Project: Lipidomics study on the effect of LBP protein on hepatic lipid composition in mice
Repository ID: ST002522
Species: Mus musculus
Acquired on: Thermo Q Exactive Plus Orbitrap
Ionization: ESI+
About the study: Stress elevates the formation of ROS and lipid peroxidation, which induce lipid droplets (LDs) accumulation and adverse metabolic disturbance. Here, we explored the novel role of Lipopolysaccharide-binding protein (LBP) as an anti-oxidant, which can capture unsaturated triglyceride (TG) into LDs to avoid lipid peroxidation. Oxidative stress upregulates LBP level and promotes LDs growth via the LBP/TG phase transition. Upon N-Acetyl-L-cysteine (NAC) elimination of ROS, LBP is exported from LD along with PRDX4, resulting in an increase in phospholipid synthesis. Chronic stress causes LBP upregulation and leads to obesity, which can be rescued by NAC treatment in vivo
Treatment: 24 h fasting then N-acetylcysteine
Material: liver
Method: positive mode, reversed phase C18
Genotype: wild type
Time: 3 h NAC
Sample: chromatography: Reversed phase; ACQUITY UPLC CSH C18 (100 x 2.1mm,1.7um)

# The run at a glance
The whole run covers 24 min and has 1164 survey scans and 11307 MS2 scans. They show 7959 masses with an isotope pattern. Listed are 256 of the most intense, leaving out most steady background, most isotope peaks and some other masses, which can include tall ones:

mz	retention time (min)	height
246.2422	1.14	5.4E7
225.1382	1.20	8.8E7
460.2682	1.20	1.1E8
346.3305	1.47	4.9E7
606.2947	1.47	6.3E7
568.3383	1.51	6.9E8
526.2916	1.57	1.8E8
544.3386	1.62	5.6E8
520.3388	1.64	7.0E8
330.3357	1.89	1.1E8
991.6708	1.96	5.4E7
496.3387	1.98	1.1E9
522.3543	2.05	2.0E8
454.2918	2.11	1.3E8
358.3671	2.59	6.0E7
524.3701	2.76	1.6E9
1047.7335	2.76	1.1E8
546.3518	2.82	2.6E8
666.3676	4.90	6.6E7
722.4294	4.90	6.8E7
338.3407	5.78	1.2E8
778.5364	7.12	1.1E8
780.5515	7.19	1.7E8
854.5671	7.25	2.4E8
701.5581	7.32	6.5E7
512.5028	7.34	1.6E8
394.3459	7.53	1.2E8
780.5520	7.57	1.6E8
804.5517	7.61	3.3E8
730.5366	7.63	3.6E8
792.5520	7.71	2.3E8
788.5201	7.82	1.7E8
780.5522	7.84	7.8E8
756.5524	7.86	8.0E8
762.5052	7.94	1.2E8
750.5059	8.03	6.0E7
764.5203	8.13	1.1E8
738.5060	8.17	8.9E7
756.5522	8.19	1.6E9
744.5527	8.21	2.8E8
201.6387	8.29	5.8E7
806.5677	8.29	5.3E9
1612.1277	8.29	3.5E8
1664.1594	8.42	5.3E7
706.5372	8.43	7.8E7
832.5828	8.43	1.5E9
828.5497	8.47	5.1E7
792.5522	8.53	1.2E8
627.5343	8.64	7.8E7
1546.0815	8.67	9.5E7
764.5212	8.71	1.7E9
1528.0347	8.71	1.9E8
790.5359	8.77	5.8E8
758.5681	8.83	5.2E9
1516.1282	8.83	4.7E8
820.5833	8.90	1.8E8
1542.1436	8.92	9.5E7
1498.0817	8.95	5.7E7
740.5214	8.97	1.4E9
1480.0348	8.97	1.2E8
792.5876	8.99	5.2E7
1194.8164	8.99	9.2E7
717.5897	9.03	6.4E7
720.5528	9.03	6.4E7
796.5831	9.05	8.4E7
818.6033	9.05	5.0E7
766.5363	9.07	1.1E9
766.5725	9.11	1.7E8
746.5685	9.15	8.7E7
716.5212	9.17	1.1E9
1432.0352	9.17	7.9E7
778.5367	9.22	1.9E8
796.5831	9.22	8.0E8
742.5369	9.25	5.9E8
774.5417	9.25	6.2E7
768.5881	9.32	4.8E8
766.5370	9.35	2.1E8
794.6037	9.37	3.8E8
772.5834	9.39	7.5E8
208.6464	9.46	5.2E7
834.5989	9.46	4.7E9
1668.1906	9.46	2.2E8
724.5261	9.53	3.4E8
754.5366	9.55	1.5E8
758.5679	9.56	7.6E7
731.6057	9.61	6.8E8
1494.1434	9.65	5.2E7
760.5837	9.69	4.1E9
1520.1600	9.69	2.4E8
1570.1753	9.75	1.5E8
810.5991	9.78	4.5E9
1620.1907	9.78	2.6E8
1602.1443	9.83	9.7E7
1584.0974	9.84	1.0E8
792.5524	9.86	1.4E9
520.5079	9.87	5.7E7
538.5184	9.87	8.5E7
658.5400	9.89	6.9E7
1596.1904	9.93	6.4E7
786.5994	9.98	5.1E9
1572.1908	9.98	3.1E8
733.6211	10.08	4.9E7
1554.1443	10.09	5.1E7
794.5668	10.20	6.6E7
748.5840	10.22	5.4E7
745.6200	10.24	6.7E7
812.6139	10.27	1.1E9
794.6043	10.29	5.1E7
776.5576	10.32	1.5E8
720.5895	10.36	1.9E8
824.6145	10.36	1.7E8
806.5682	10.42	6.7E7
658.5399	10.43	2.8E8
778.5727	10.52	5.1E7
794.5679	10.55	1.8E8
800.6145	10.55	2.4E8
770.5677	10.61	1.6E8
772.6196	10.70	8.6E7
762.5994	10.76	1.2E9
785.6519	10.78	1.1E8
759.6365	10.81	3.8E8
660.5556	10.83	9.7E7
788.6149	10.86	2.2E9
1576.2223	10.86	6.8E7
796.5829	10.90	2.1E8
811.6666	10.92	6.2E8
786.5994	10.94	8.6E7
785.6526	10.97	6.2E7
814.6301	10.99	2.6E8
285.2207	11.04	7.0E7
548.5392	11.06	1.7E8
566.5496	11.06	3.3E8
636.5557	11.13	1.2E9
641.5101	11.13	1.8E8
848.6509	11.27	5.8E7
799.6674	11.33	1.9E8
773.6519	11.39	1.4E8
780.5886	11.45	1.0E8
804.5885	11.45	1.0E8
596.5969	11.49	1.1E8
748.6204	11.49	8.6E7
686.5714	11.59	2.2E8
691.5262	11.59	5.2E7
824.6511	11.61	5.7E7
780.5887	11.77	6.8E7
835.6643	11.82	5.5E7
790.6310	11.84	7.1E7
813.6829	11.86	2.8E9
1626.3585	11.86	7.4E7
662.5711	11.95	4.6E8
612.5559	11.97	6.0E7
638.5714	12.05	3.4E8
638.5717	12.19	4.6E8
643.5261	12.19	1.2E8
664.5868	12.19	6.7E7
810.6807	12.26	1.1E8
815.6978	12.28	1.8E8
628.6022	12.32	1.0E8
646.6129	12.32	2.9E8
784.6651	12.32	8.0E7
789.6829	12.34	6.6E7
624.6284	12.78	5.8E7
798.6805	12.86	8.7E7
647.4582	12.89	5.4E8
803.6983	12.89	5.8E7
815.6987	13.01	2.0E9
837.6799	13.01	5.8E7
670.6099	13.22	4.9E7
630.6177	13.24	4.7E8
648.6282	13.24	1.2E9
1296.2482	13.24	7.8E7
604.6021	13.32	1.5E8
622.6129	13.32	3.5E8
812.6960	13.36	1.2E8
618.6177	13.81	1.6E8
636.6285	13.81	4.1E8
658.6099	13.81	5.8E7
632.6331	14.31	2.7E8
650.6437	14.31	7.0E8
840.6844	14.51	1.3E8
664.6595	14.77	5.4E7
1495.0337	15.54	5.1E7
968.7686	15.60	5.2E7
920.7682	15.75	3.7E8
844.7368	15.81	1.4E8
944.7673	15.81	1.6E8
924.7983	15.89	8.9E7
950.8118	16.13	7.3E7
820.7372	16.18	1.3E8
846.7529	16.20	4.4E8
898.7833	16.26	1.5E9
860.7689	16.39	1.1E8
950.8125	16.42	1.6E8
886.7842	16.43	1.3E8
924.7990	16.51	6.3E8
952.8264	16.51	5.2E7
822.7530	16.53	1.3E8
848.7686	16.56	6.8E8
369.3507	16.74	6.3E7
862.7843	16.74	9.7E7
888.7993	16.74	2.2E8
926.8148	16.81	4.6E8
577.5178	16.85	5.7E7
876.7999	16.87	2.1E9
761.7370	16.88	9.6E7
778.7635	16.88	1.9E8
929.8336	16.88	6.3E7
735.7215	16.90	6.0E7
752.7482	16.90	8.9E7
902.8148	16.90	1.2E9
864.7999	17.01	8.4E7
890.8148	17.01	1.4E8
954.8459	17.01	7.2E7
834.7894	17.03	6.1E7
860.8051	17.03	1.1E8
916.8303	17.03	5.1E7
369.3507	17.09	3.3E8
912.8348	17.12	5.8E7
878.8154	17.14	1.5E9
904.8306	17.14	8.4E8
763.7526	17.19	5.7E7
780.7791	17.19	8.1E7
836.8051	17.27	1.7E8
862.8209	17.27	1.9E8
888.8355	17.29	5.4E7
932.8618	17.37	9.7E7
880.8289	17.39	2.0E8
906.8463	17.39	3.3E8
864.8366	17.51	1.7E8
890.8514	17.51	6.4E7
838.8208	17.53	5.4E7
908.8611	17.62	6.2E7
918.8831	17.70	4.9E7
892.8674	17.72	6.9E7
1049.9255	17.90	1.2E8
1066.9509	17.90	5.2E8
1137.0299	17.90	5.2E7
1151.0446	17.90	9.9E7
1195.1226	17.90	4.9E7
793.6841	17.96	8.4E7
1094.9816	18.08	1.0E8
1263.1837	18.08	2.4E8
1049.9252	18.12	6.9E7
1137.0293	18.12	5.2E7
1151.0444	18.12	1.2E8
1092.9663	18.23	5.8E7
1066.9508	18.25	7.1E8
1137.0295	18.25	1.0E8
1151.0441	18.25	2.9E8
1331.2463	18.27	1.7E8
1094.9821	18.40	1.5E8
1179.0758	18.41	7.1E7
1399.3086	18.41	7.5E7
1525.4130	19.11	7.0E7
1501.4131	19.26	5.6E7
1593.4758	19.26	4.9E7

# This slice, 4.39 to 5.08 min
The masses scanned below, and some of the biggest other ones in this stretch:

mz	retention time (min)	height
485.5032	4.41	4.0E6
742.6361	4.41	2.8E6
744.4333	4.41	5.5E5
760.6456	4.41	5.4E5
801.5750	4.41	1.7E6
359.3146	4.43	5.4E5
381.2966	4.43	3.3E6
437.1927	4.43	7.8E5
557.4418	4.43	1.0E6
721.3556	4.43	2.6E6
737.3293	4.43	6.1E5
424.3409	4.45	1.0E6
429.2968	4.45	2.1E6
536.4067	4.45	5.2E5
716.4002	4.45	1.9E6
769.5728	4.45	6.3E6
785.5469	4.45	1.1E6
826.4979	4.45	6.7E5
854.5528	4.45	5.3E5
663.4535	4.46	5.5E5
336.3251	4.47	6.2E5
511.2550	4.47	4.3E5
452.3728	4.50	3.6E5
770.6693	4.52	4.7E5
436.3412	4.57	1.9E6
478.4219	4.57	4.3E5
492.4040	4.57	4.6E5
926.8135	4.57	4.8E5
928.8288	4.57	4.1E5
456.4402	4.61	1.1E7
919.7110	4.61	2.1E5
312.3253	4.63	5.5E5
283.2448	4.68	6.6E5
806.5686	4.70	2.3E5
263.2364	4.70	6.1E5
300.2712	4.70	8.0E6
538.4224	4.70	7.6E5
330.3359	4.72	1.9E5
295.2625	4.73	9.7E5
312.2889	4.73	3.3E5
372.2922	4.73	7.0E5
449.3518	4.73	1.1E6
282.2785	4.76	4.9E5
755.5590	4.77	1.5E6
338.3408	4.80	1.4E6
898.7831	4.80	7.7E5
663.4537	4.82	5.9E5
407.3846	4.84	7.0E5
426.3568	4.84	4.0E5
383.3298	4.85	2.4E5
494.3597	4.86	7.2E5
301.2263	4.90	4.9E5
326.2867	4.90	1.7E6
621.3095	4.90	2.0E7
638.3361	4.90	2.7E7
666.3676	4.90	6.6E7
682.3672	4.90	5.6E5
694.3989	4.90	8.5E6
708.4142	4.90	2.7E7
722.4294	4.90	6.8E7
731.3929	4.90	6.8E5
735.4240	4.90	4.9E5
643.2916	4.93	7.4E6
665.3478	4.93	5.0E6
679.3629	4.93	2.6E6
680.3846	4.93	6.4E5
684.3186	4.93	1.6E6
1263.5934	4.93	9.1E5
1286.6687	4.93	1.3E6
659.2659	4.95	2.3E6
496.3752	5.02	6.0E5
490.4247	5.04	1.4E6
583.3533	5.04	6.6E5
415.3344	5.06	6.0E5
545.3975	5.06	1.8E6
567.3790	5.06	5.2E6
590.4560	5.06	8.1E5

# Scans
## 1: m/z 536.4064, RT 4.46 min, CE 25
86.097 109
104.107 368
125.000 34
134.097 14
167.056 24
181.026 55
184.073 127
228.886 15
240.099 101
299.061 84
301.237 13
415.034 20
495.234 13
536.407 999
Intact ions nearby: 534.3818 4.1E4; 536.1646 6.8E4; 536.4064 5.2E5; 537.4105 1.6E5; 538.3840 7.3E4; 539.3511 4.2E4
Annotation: C28H59NO6P+; most likely C28H58NO6P as [M+H]+. No structure assigned. Class: Glycerophospholipids.
Fragment ions: 86.097 C5H12N+; 104.107 C5H14NO+; 125.000 C2H6O4P+; 181.026 C5H10O5P+; 184.073 C5H15NO4P+; 240.099 C8H19NO5P+; 536.407 precursor

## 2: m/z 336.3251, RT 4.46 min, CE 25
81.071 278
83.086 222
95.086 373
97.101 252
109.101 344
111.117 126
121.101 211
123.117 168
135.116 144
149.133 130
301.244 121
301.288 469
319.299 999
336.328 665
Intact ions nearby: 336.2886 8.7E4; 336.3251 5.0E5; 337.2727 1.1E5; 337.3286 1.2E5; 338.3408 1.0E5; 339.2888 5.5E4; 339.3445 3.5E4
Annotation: Ion formula C22H42NO+; adduct and structure open.
Fragment ions: 81.071 C6H9+; 83.086 C6H11+; 95.086 C7H11+; 97.101 C7H13+; 109.101 C8H13+; 111.117 C8H15+; 121.101 C9H13+; 123.117 C9H15+; 135.116 C10H15+; 149.133 C11H17+; 319.299 C22H39O+ loss of NH3; 336.328 precursor

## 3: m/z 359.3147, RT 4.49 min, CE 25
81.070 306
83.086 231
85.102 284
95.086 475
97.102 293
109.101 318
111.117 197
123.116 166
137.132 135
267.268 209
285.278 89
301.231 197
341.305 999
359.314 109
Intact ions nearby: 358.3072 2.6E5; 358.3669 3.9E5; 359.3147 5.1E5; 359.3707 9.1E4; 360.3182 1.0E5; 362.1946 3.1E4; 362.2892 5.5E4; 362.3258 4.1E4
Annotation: Tentative: MG 18:0 (C21H42O4, [M+H]+). Belongs to monoacylglycerol.
Fragment ions: 81.070 C6H9+; 83.086 C6H11+; 85.102 C6H13+; 95.086 C7H11+; 97.102 C7H13+; 109.101 C8H13+; 111.117 C8H15+; 123.116 C9H15+; 137.132 C10H17+; 267.268 C18H35O+ loss of C3H8O3; 341.305 C21H41O3+ loss of H2O; 359.314 precursor

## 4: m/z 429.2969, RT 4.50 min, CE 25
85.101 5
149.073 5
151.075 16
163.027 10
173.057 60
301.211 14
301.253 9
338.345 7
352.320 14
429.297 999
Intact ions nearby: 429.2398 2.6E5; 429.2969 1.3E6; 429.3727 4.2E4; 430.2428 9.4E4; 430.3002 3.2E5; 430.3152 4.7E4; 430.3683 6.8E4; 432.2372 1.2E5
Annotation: Ion formula probably C25H42NaO4+.
Fragment ions: 85.101 C6H13+; 151.075 C9H11O2+; 173.057 C9H10NaO2+; 301.253 C21H33O+; 429.297 precursor

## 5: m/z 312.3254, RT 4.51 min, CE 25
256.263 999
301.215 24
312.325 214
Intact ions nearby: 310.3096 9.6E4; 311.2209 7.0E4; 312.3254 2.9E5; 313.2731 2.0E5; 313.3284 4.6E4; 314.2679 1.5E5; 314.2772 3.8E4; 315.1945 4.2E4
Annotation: Ion formula C20H42NO+; adduct and structure open.
Fragment ions: 256.263 C16H34NO+ loss of C4H8; 312.325 precursor

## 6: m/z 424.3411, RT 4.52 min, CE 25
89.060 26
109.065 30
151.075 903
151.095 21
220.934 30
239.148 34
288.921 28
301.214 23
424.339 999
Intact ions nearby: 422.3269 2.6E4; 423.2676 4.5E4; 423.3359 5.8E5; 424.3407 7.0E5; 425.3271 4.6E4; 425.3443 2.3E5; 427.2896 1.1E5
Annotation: Candidate ion formulas, none certain: C25H46NO4+, score 0.68.

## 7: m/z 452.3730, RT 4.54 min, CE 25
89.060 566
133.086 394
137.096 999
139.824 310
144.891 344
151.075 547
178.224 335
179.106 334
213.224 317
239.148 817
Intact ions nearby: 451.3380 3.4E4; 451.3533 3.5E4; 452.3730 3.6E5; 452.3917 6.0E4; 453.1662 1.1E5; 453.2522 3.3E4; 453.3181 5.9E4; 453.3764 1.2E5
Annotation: Ion formula probably C27H50NO4+.
Fragment ions: 137.096 C9H13O+; 151.075 C9H11O2+

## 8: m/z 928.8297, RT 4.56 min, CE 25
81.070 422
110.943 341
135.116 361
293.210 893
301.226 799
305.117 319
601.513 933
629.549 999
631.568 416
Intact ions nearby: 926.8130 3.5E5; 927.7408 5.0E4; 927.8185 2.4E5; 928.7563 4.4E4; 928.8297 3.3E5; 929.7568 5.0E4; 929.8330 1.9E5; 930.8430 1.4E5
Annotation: Ion formula C59H110NO6+; adduct and structure open. Class: Glycerolipids.
Fragment ions: 81.070 C6H9+; 135.116 C10H15+; 629.549 C41H73O4+; 631.568 C41H75O4+

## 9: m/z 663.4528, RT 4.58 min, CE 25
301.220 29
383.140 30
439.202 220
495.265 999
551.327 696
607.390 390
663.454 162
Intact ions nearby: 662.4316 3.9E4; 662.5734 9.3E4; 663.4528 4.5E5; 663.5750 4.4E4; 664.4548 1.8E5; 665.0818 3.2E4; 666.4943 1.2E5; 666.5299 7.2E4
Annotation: Putatively Tris(2,4-di-tert-butylphenyl)phosphate (C42H63O4P, [M+H]+): CC(C)(C)c1ccc(OP(=O)(Oc2ccc(C(C)(C)C)cc2C(C)(C)C)Oc2ccc(C(C)(C)C)cc2C(C)(C)C)c(C(C)(C)C)c1. (Organic acids and derivatives / Organic phosphoric acids and derivatives).
Fragment ions: 383.140 C22H24O4P+; 439.202 C26H32O4P+; 495.265 C30H40O4P+; 551.327 C34H48O4P+; 607.390 C38H56O4P+ loss of C4H8; 663.454 precursor

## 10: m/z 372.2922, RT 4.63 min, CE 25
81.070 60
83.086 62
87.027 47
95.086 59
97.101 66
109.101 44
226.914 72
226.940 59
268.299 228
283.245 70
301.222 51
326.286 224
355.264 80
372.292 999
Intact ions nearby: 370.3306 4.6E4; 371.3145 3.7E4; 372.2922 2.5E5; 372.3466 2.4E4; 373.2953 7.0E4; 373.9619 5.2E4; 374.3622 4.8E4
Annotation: C21H42NO2S+; most likely C21H41NO2S as [M+H]+. No structure assigned. Class: Carboxylic acids and derivatives.
Fragment ions: 81.070 C6H9+; 83.086 C6H11+; 87.027 C4H7S+; 95.086 C7H11+; 97.101 C7H13+; 109.101 C8H13+; 268.299 C18H38N+; 283.245 C18H35S+ loss of C3H7NO2; 372.292 precursor
Structure candidates for C21H41NO2S [M+H]+, most likely first: CCCCCCCCCCCCCCCCCC1NC(C(=O)O)CS1 (in silico) (0.22); none of these (0.78)

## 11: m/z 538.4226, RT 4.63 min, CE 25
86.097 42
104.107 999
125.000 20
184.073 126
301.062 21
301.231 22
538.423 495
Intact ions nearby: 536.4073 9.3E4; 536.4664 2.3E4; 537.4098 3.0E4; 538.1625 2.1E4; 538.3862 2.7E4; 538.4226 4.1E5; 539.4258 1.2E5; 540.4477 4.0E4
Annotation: Ion formula C28H61NO6P+; adduct and structure open.
Fragment ions: 86.097 C5H12N+; 104.107 C5H14NO+; 184.073 C5H15NO4P+; 538.423 precursor

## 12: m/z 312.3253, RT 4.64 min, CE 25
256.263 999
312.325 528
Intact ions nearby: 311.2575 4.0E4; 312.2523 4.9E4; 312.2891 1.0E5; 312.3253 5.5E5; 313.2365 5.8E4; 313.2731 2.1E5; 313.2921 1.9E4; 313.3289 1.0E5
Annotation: Ion formula C20H42NO+; adduct and structure open.
Fragment ions: 256.263 C16H34NO+ loss of C4H8; 312.325 precursor

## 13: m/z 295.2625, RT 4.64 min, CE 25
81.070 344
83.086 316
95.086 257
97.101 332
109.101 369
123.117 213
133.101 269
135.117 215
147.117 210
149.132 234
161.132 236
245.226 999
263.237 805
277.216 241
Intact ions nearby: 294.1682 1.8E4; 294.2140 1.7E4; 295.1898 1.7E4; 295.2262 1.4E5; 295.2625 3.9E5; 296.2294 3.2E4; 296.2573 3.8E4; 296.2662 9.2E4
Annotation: Ion formula C19H35O2+; adduct and structure open. Class: Fatty Acyls.
Fragment ions: 81.070 C6H9+; 83.086 C6H11+; 95.086 C7H11+; 97.101 C7H13+; 109.101 C8H13+; 123.117 C9H15+; 133.101 C10H13+; 135.117 C10H15+; 147.117 C11H15+; 149.132 C11H17+; 161.132 C12H17+; 245.226 C18H29+; 263.237 C18H31O+ loss of CH4O

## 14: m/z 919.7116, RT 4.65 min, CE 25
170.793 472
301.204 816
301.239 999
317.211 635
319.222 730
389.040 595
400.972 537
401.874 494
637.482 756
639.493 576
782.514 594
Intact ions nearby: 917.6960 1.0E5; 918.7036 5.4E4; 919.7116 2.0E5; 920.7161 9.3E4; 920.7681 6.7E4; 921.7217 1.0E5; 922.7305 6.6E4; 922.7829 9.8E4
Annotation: Ion formula probably C57H100KO6+. Another ion of the same compound would help confirm this.

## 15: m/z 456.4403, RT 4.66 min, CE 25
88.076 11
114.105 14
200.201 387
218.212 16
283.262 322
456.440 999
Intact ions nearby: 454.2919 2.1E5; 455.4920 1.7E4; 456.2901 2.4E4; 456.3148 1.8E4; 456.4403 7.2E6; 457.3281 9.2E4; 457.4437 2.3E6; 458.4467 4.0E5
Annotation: Formula only (level 4): C28H57NO3, [M+H]+.
Fragment ions: 200.201 C12H26NO+; 218.212 C12H28NO2+; 283.262 C18H35O2+; 456.440 precursor

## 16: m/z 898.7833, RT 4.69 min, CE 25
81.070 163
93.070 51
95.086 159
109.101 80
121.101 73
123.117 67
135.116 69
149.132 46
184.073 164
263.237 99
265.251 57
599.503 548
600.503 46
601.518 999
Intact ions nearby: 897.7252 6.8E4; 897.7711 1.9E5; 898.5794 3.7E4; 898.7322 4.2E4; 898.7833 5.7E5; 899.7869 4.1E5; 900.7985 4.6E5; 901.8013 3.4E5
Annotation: Lipid: TG 54:5 (C57H100O6, [M+NH4]+).
Fragment ions: 81.070 C6H9+; 93.070 C7H9+; 95.086 C7H11+; 109.101 C8H13+; 121.101 C9H13+; 123.117 C9H15+; 135.116 C10H15+; 149.132 C11H17+; 263.237 C18H31O+; 599.503 C39H67O4+; 601.518 C39H69O4+

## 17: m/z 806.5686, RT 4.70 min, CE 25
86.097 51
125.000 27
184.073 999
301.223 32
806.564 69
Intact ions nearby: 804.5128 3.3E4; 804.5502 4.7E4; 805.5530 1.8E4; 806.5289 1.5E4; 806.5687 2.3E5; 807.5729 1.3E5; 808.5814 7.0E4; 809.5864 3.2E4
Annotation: [M+H]+ of PC 38:6, C46H80NO8P (rule-based lipid annotation).
Fragment ions: 86.097 C5H12N+; 184.073 C5H15NO4P+; 806.564 precursor

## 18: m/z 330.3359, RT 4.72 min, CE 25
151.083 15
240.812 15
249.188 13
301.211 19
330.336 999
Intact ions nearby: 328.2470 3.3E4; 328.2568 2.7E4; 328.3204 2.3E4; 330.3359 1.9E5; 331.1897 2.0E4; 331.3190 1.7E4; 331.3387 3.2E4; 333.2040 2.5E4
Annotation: Ion formula probably C20H44NO2+.

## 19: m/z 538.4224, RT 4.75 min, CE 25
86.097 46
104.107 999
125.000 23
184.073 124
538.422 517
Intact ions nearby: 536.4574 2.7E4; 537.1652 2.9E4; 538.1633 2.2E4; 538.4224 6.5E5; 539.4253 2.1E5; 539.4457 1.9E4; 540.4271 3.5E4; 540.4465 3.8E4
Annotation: Ion formula C28H61NO6P+; adduct and structure open.
Fragment ions: 86.097 C5H12N+; 104.107 C5H14NO+; 184.073 C5H15NO4P+; 538.422 precursor

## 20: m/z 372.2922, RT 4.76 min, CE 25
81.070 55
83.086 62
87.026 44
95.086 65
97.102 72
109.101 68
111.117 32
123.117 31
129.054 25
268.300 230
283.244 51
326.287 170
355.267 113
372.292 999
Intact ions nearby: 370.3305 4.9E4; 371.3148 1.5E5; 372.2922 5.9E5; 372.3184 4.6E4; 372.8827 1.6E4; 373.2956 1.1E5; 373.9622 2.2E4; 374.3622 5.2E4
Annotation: C21H42NO2S+; most likely C21H41NO2S as [M+H]+. No structure assigned. Class: Carboxylic acids and derivatives.
Fragment ions: 81.070 C6H9+; 83.086 C6H11+; 87.026 C4H7S+; 95.086 C7H11+; 97.102 C7H13+; 109.101 C8H13+; 111.117 C8H15+; 123.117 C9H15+; 268.300 C18H38N+; 326.287 C20H40NS+ loss of CH2O2; 355.267 C21H39O2S+ loss of NH3; 372.292 precursor
Structure candidates for C21H41NO2S [M+H]+, most likely first: CCCCCCCCCCCCCCCCCC1NC(C(=O)O)CS1 (in silico) (0.22); none of these (0.78)

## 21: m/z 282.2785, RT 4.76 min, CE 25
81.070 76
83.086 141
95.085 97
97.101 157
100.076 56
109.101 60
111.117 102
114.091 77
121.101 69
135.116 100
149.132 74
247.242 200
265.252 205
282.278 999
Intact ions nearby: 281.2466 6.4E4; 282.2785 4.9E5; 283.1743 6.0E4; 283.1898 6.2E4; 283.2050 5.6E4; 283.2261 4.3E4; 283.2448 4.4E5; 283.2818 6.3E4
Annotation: Lipid FA 18:1 amide (C18H35NO, [M+H]+), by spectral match. Class: fatty acid amide.
Fragment ions: 81.070 C6H9+; 83.086 C6H11+; 95.085 C7H11+; 97.101 C7H13+; 100.076 C5H10NO+; 109.101 C8H13+; 111.117 C8H15+; 114.091 C6H12NO+; 121.101 C9H13+; 135.116 C10H15+; 149.132 C11H17+; 247.242 C18H31+ loss of H2O + NH3; 265.252 C18H33O+ loss of NH3; 282.278 precursor

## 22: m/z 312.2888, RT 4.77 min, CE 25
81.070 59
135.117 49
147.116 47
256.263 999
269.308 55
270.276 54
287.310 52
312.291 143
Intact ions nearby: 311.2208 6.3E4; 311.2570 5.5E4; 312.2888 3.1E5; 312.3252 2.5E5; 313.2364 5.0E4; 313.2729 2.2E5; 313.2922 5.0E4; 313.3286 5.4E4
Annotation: Ion formula C19H38NO2+; adduct and structure open.
Fragment ions: 81.070 C6H9+; 135.117 C10H15+; 256.263 C16H34NO+ loss of C3H4O; 312.291 precursor

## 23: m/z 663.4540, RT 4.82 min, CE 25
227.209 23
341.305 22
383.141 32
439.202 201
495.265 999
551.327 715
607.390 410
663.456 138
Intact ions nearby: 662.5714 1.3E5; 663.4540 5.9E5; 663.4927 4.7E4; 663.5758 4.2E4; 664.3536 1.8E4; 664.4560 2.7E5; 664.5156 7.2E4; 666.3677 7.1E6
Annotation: Putatively Tris(2,4-di-tert-butylphenyl)phosphate (C42H63O4P, [M+H]+): CC(C)(C)c1ccc(OP(=O)(Oc2ccc(C(C)(C)C)cc2C(C)(C)C)Oc2ccc(C(C)(C)C)cc2C(C)(C)C)c(C(C)(C)C)c1. (Organic acids and derivatives > Organic phosphoric acids and derivatives).
Fragment ions: 383.141 C22H24O4P+; 495.265 C30H40O4P+; 551.327 C34H48O4P+; 607.390 C38H56O4P+ loss of C4H8; 663.456 precursor

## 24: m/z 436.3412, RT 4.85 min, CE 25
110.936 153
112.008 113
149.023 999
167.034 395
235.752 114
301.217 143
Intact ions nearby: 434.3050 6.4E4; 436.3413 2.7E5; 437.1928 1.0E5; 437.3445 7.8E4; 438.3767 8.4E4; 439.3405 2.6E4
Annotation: Ion formula C26H46NO4+; adduct and structure open. Class: Benzene and substituted derivatives.
Fragment ions: 149.023 C8H5O3+; 167.034 C8H7O4+
Structure candidates for C26H42O4 [M+NH4]+, most likely first: Dinonyl phthalate, CCCCCCCCCOC(=O)c1ccccc1C(=O)OCCCCCCCCC (0.16); 2-octadecoxycarbonylbenzoic acid, CCCCCCCCCCCCCCCCCCOC(=O)c1ccccc1C(=O)O (0.09); Octyl decyl phthalate, CCCCCCCCCCOC(=O)c1ccccc1C(=O)OCCCCCCCC (0.06); bis(2-ethylheptyl) benzene-1,2-dicarboxylate, CCCCCC(CC)COC(=O)c1ccccc1C(=O)OCC(CC)CCCCC (0.05); 2-octadecan-3-yloxycarbonylbenzoic acid, CCCCCCCCCCCCCCCC(CC)OC(=O)c1ccccc1C(=O)O (0.03); none of these (0.61)

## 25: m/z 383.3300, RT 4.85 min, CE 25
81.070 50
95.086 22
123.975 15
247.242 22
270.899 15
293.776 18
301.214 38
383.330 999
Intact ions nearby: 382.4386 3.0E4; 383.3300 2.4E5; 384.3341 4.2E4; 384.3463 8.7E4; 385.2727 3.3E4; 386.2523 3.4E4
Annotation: Ion formula C27H43O+; adduct and structure open. Class: Steroids and steroid derivatives.
Fragment ions: 81.070 C6H9+; 95.086 C7H11+; 247.242 C18H31+; 383.330 precursor
Structure candidates, most likely first: 3,5-cholestadien-7-one, CC(C)CCCC(C)C1CCC2C3C(=O)C=C4C=CCCC4(C)C3CCC12C as [M+H]+ (0.28); 7-Oxocholesterol, CC(C)CCCC(C)C1CCC2C3C(=O)C=C4CC(O)CCC4(C)C3CCC12C as [M+H-H2O]+ (0.13); CC(C)CCCC(C)C1CCC2C3C(C=O)=C4C=CCCC4(C)C3CCC12C as [M+H]+ (0.07); CC1=C(C#CC2=CCCC3(C)C2CCC3C(C)CCCC(C)C)CC(O)CC1 as [M+H]+ (0.05); CC(C)CCCC(C)C1CCC2C3CC(=O)C4=CC=CCC4(C)C3CCC12C as [M+H]+ (0.03); none of these (0.44)

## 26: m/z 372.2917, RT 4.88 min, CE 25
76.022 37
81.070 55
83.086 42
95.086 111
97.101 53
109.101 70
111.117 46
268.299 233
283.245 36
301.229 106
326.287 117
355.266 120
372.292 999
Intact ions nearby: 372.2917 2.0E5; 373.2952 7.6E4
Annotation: C21H42NO2S+; most likely C21H41NO2S as [M+H]+. No structure assigned. Class: Carboxylic acids and derivatives.
Fragment ions: 76.022 C2H6NS+; 81.070 C6H9+; 83.086 C6H11+; 95.086 C7H11+; 97.101 C7H13+; 109.101 C8H13+; 111.117 C8H15+; 268.299 C18H38N+; 283.245 C18H35S+ loss of C3H7NO2; 355.266 C21H39O2S+ loss of NH3; 372.292 precursor
Structure candidates for C21H41NO2S [M+H]+, most likely first: CCCCCCCCCCCCCCCCCC1NC(C(=O)O)CS1 (in silico) (0.22); none of these (0.78)

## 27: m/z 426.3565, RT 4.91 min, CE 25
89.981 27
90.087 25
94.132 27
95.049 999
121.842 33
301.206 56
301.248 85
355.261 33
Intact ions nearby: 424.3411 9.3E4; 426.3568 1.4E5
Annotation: Ion formula C25H48NO4+; adduct and structure open. Class: Fatty Acyls. A better scan would help confirm this.
Fragment ions: 95.049 C6H7O+

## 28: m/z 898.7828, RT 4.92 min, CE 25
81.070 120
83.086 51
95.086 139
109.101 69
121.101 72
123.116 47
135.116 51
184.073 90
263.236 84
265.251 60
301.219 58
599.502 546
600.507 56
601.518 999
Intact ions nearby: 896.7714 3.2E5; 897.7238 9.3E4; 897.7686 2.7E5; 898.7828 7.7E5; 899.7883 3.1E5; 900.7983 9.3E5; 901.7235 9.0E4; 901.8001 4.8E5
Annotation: triacylglycerol; TG 54:5; C57H100O6; [M+NH4]+.
Fragment ions: 81.070 C6H9+; 83.086 C6H11+; 95.086 C7H11+; 109.101 C8H13+; 121.101 C9H13+; 123.116 C9H15+; 135.116 C10H15+; 599.502 C39H67O4+; 601.518 C39H69O4+

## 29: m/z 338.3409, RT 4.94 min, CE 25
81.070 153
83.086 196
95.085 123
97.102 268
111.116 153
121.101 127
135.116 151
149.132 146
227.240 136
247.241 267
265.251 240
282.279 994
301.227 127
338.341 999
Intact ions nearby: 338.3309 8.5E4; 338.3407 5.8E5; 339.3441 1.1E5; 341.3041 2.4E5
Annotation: C22H44NO+; most likely C22H43NO as [M+H]+. No structure assigned.
Fragment ions: 81.070 C6H9+; 83.086 C6H11+; 95.085 C7H11+; 97.102 C7H13+; 111.116 C8H15+; 121.101 C9H13+; 135.116 C10H15+; 149.132 C11H17+; 282.279 C18H36NO+ loss of C4H8; 338.341 precursor
Structure candidates for C22H43NO [M+H]+, most likely first: N-tert-butyloctadec-9-enamide, CCCCCCCCC=CCCCCCCCC(=O)NC(C)(C)C (0.12); none of these (0.88)

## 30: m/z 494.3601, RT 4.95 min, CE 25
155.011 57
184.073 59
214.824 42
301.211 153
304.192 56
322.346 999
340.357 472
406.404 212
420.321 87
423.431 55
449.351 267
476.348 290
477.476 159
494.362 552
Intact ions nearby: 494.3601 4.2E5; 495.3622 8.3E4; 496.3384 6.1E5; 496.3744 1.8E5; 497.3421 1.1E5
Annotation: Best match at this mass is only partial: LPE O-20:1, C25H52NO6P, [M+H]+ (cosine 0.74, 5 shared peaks). Candidate ion formulas, none certain: C27H48N3O5+, score 0.14.

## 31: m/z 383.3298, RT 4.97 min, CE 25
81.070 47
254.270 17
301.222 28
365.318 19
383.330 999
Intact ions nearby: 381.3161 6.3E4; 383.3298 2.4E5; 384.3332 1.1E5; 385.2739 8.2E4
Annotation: Ion formula C27H43O+; adduct and structure open. A better scan would help confirm this.

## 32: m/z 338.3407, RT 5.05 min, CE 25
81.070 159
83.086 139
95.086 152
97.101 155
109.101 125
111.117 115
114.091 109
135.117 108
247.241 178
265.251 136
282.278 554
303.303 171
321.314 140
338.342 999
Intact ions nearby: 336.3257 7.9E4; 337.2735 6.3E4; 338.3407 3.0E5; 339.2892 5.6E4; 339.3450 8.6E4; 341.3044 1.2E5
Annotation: C22H44NO+; most likely C22H43NO as [M+H]+. No structure assigned.
Fragment ions: 81.070 C6H9+; 83.086 C6H11+; 95.086 C7H11+; 97.101 C7H13+; 109.101 C8H13+; 111.117 C8H15+; 114.091 C6H12NO+; 135.117 C10H15+; 282.278 C18H36NO+ loss of C4H8; 338.342 precursor
Structure candidates for C22H43NO [M+H]+, most likely first: N-tert-butyloctadec-9-enamide, CCCCCCCCC=CCCCCCCCC(=O)NC(C)(C)C (0.12); none of these (0.88)

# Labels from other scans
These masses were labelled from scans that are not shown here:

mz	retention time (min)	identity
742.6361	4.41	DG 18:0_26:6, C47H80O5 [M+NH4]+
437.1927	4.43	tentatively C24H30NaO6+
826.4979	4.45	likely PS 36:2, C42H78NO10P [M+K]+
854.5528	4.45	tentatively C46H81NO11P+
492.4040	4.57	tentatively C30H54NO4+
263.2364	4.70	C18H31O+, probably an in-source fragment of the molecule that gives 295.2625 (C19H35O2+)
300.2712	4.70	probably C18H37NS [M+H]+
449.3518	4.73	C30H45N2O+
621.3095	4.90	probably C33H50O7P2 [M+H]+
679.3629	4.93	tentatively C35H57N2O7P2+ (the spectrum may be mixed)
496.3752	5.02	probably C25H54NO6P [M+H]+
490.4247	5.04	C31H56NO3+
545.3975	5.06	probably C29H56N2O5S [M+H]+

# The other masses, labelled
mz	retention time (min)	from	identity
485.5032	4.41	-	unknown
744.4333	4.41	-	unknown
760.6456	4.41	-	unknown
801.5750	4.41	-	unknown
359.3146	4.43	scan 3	tentatively MG 18:0 or an isomer, C21H42O4 [M+H]+
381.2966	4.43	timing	probably [M+Na]+ of the molecule that gives 359.3146 (tentatively MG 18:0 or an isomer)
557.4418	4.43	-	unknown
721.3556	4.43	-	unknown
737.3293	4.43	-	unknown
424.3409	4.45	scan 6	unknown
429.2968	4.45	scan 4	tentatively C25H42NaO4+
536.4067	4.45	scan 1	probably C28H58NO6P [M+H]+
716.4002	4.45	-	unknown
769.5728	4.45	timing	probably [M+2Na-H]+ of the molecule that gives 742.6361 (DG 18:0_26:6)
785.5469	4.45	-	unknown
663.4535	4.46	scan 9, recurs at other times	putatively Tris(2,4-di-tert-butylphenyl)phosphate, C42H63O4P [M+H]+, usually a lab contaminant (perhaps background, or a peak's tail)
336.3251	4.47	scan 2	C22H42NO+
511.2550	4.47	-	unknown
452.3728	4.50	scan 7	tentatively C27H50NO4+
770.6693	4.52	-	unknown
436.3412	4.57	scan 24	C26H46NO4+
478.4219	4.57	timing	probably [M+Na]+ of the molecule that gives 456.4402 (C28H57NO3)
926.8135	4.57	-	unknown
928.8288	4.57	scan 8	C59H110NO6+
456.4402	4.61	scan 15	probably C28H57NO3 [M+H]+
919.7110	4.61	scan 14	tentatively C57H100KO6+
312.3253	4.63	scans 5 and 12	C20H42NO+
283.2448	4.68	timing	probably an in-source fragment of the molecule that gives 372.2922 (C21H41NO2S)
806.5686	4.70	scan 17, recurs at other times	PC 38:6, C46H80NO8P [M+H]+ (perhaps background, or a peak's tail)
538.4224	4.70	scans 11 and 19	C28H61NO6P+
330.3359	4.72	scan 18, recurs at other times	tentatively C20H44NO2+ (perhaps background, or a peak's tail)
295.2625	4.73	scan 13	C19H35O2+
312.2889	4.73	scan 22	C19H38NO2+
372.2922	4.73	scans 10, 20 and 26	probably C21H41NO2S [M+H]+
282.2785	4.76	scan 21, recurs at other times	putatively FA 18:1 amide, C18H35NO [M+H]+, usually a lab contaminant (perhaps background, or a peak's tail)
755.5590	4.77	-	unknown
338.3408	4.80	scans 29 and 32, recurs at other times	probably C22H43NO [M+H]+ (perhaps background, or a peak's tail)
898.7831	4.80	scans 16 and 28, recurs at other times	TG 54:5, C57H100O6 [M+NH4]+ (perhaps background, or a peak's tail)
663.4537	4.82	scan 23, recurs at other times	putatively Tris(2,4-di-tert-butylphenyl)phosphate, C42H63O4P [M+H]+, usually a lab contaminant (perhaps background, or a peak's tail)
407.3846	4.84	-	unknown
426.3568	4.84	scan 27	probably C25H48NO4+
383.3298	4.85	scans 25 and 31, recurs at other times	C27H43O+ (perhaps background, or a peak's tail)
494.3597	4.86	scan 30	unknown
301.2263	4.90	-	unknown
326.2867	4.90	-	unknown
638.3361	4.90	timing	probably [M+NH4]+ of the molecule that gives 621.3095 (C33H50O7P2)
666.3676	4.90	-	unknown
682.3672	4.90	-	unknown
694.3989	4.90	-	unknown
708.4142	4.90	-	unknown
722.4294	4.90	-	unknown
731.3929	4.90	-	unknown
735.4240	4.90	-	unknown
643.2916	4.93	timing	probably [M+Na]+ of the molecule that gives 621.3095 (C33H50O7P2)
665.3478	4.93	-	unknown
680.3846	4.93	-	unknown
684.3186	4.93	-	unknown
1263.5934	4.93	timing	probably [2M+Na]+ of the molecule that gives 621.3095 (C33H50O7P2)
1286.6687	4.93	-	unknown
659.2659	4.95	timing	probably [M+K]+ of the molecule that gives 621.3095 (C33H50O7P2)
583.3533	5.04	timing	probably [M+K]+ of the molecule that gives 545.3975 (C29H56N2O5S)
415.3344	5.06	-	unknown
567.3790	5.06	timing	probably [M+Na]+ of the molecule that gives 545.3975 (C29H56N2O5S)
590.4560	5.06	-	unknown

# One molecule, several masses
- At 4.41 min, 2 masses probably come from one molecule, DG 18:0_26:6 (C47H80O5): 742.6361 [M+NH4]+ and 769.5728 [M+2Na-H]+.
- At 4.43 min, 2 masses probably come from one molecule, tentatively MG 18:0 or an isomer (C21H42O4): 359.3146 [M+H]+ and 381.2966 [M+Na]+.
- At 4.61 min, 2 masses probably come from one molecule, C28H57NO3: 456.4402 [M+H]+ and 478.4219 [M+Na]+.
- At 4.73 min, 2 masses probably come from one molecule, C21H41NO2S: 372.2922 [M+H]+ and 283.2448 fragment.
- At 4.90 min, 5 masses probably come from one molecule, C33H50O7P2: 621.3095 [M+H]+, 643.2916 [M+Na]+, 638.3361 [M+NH4]+, 659.2659 [M+K]+ and 1263.5934 [2M+Na]+.
- At 5.06 min, 3 masses probably come from one molecule, C29H56N2O5S: 545.3975 [M+H]+, 567.3790 [M+Na]+ and 583.3533 [M+K]+.